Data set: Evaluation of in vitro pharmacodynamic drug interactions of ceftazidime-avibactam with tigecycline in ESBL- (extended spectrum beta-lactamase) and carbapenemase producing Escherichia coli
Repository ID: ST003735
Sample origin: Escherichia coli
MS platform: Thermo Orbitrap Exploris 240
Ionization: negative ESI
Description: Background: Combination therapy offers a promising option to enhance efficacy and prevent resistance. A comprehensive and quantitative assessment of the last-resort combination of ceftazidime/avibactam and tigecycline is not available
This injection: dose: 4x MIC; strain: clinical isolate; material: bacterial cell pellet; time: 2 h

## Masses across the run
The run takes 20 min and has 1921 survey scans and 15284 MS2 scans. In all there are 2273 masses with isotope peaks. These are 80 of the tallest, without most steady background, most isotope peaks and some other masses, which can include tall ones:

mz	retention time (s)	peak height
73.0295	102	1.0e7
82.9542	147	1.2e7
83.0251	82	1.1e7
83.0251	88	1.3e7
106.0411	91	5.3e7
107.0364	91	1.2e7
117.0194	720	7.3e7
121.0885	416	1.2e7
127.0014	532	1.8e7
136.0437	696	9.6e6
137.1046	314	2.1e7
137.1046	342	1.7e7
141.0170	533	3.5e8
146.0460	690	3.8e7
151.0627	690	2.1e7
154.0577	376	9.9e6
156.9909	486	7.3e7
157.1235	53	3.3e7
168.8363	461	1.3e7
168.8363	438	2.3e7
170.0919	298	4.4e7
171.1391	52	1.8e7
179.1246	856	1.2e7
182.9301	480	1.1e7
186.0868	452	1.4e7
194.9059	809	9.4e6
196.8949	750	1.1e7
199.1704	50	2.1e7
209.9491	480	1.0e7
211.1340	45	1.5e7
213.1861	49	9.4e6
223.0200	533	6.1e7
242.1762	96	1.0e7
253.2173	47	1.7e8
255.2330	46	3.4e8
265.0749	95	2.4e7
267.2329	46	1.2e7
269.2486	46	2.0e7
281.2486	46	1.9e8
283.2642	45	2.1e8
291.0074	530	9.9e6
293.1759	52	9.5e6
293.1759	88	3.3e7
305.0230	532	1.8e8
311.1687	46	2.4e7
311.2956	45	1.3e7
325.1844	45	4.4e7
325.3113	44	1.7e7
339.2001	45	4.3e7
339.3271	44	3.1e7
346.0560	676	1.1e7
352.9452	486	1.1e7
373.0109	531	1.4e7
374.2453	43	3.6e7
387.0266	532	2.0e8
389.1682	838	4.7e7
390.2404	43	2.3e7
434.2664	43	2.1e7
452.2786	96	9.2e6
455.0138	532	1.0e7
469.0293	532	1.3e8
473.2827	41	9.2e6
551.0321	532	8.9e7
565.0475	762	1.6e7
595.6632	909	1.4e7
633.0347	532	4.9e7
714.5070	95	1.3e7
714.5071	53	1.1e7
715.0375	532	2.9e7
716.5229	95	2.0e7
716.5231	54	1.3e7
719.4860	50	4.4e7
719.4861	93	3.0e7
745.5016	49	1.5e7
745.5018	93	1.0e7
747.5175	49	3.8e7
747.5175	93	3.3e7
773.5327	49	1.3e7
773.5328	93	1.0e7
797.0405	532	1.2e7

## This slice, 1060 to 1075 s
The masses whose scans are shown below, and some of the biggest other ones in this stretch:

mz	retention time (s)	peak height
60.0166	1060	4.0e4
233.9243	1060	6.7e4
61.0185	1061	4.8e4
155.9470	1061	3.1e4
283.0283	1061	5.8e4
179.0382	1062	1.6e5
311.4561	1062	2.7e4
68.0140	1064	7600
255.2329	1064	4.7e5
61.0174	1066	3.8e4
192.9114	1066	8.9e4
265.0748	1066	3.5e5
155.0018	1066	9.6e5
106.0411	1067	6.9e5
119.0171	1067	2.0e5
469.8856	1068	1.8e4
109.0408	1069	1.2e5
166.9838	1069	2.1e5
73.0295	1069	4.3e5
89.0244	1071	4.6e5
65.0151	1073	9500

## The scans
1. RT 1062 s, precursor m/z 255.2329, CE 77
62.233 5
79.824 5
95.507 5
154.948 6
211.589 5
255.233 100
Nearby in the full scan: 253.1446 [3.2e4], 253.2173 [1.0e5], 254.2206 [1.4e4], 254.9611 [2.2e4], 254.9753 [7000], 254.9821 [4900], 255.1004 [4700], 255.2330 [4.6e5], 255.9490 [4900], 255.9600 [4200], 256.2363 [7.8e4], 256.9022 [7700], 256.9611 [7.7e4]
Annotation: The ion is C16H31O2-. A better scan would help confirm this.

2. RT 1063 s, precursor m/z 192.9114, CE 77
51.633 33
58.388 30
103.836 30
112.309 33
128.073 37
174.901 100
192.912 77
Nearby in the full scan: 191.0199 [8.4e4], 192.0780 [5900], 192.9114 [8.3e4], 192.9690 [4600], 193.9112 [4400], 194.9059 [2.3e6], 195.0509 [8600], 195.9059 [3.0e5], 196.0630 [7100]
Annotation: Likely inorganic or metal-containing ion. A better scan would help confirm this.

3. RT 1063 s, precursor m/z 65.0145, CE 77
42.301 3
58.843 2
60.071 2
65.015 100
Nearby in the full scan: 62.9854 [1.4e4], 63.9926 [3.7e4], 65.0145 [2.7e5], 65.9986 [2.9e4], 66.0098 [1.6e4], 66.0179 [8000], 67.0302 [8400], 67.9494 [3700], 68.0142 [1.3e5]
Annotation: The ion is C3HN2-. A better scan would help confirm this.

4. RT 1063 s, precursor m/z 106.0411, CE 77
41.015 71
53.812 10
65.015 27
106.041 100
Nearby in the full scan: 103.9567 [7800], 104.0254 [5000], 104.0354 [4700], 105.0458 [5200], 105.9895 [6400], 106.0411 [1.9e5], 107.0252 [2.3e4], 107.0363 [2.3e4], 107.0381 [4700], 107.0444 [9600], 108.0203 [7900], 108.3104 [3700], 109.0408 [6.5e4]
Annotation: C5H4N3-; most likely C5H5N3 as [M-H]-. No structure assigned.
Fragment ions: 106.041: C5H4N3- precursor | 65.015: C3HN2- (C2H3N lost)
Chance of each structure for C5H5N3 [M-H]-: 5-ethynyl-1H-imidazol-2-amine, C#Cc1cnc(N)[nH]1 10% | CC(CC#N)=NC#N (in silico) 4% | something else 86%

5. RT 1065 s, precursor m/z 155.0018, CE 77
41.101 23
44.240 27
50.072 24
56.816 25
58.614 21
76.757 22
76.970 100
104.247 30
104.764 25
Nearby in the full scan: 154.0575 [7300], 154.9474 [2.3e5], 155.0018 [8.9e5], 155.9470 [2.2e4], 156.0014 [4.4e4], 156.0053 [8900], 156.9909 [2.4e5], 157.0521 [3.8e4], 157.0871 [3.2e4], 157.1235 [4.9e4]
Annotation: Tentative composition C3H7O5S-.

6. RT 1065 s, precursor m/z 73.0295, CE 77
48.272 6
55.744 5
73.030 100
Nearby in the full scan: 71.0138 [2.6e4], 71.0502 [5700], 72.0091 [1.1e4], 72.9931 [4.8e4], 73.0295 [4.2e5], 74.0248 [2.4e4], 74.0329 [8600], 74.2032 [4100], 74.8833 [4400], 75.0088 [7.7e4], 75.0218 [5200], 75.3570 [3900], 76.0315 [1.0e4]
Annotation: Tentative composition C3H5O2-. A better scan would help confirm this.

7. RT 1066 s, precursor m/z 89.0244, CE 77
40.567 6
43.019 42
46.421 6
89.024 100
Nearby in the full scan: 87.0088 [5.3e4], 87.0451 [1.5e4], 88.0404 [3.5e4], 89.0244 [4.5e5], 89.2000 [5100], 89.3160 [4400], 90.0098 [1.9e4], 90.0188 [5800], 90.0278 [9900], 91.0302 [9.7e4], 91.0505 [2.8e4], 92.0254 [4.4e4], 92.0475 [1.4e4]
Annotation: The ion is C3H5O3-. A better scan would help confirm this.
Fragment ions: 89.024: C3H5O3- precursor | 43.019: C2H3O- (CH2O2 lost)

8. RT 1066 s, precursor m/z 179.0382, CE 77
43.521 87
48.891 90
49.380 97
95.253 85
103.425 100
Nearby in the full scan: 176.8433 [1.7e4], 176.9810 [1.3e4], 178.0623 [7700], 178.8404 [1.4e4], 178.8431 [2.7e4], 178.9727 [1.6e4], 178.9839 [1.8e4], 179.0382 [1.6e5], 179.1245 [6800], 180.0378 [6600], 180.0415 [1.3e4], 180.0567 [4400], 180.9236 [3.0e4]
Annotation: Tentative composition C6H11O4S-. A better scan would help confirm this. Some main peaks are unassigned, so the spectrum may be mixed.

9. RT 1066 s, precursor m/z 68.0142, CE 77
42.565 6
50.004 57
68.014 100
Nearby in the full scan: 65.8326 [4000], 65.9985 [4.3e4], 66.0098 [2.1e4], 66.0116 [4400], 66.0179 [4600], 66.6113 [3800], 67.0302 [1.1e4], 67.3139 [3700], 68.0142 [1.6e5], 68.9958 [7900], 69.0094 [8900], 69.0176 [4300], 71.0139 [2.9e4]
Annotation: C3H2NO-; most likely C3H3NO as [M-H]-. No structure assigned. A better scan would help confirm this.
Fragment ions: 68.014: C3H2NO- precursor | 50.004: C3N- (H2O lost)

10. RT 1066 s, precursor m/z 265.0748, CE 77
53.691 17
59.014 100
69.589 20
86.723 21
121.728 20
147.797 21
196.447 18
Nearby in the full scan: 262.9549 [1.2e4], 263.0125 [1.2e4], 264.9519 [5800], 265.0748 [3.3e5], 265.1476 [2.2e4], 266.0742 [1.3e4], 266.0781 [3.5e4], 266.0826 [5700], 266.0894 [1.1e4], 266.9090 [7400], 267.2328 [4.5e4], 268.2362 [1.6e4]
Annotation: The ion is C10H17O6S-. A better scan would help confirm this.

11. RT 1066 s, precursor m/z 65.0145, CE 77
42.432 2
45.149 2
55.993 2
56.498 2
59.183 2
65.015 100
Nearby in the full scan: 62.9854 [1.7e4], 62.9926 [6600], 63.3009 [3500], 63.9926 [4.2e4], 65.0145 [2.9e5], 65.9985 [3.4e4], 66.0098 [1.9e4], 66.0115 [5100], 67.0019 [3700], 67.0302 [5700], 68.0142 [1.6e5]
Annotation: The ion is C3HN2-. A better scan would help confirm this.

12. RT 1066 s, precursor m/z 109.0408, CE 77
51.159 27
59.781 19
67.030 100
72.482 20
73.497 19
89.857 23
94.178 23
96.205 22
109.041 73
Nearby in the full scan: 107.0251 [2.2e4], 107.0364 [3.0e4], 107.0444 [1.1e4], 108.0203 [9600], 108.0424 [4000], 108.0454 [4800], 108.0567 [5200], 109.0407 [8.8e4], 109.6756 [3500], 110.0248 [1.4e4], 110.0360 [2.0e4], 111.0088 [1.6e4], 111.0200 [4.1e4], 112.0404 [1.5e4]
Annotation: The ion is C5H5N2O-. A better scan would help confirm this.

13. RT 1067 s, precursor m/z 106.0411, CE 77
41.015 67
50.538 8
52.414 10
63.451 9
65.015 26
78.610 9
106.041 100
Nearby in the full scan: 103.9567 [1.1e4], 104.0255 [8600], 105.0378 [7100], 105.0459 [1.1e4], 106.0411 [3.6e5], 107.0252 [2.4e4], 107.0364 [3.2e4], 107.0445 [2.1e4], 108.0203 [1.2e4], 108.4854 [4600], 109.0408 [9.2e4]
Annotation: C5H4N3-; most likely C5H5N3 as [M-H]-. No structure assigned.
Fragment ions: 106.041: C5H4N3- precursor | 65.015: C3HN2- (C2H3N lost)
Chance of each structure for C5H5N3 [M-H]-: 5-ethynyl-1H-imidazol-2-amine, C#Cc1cnc(N)[nH]1 10% | CC(CC#N)=NC#N (in silico) 4% | something else 86%

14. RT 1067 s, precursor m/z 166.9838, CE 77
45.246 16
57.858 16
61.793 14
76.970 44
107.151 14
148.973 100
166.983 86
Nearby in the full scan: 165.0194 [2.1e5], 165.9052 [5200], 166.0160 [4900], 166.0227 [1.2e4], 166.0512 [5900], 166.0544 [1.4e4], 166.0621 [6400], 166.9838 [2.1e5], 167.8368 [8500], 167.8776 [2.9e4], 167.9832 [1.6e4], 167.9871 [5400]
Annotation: Likely inorganic or metal-containing ion.

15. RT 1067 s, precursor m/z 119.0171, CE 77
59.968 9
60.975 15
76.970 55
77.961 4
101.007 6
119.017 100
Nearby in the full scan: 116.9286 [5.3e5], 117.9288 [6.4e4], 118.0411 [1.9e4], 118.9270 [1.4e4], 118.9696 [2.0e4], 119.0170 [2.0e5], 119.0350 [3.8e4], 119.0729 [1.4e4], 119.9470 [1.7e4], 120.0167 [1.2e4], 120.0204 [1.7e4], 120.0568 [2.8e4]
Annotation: Tentative composition C4H7O2S-. Likely class: Sulfonyls.
Fragment ions: 119.017: C4H7O2S- precursor | 101.007: C4H5OS- (H2O lost) | 76.970: CHO2S- (C3H6 lost) | 60.975: CHOS- (C3H6O lost)

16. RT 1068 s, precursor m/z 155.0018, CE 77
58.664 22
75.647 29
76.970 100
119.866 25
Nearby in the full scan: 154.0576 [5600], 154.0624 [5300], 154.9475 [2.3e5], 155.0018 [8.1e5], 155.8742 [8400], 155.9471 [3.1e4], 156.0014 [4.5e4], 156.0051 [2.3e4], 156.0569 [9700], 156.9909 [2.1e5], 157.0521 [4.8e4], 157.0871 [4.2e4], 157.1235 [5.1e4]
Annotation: The ion is C3H7O5S-. A better scan would help confirm this.
Fragment ions: 76.970: CHO2S- (C2H6O3 lost)
Chance of each structure for C3H8O5S [M-H]-: methyl 2,2-dihydroxyethanesulfonate, COS(=O)(=O)CC(O)O 11% | 2-hydroxypropan-2-yl hydrogen sulfate, CC(C)(O)OS(=O)(=O)O 3% | something else 86%

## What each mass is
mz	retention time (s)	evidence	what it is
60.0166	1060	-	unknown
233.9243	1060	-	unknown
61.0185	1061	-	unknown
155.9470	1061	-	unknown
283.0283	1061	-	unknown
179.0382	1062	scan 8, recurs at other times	tentatively C6H11O4S- (the spectrum may be mixed) (perhaps background, or a peak's tail)
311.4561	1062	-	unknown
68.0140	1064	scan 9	probably C3H3NO [M-H]-
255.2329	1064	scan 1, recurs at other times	probably C16H31O2- (perhaps background, or a peak's tail)
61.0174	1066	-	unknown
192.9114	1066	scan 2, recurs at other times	probably an inorganic or metal-containing ion (perhaps background, or a peak's tail)
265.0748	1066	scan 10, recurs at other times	probably C10H17O6S- (perhaps background, or a peak's tail)
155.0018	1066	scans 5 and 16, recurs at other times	tentatively C3H7O5S- (perhaps background, or a peak's tail)
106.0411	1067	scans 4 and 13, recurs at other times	probably C5H5N3 [M-H]- (perhaps background, or a peak's tail)
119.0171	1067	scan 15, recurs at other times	tentatively C4H7O2S- (perhaps background, or a peak's tail)
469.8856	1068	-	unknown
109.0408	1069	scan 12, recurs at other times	probably C5H5N2O- (perhaps background, or a peak's tail)
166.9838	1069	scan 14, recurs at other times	probably an inorganic or metal-containing ion (perhaps background, or a peak's tail)
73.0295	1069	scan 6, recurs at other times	tentatively C3H5O2- (perhaps background, or a peak's tail)
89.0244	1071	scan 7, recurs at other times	probably C3H5O3- (perhaps background, or a peak's tail)
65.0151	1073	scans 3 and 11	probably C3HN2-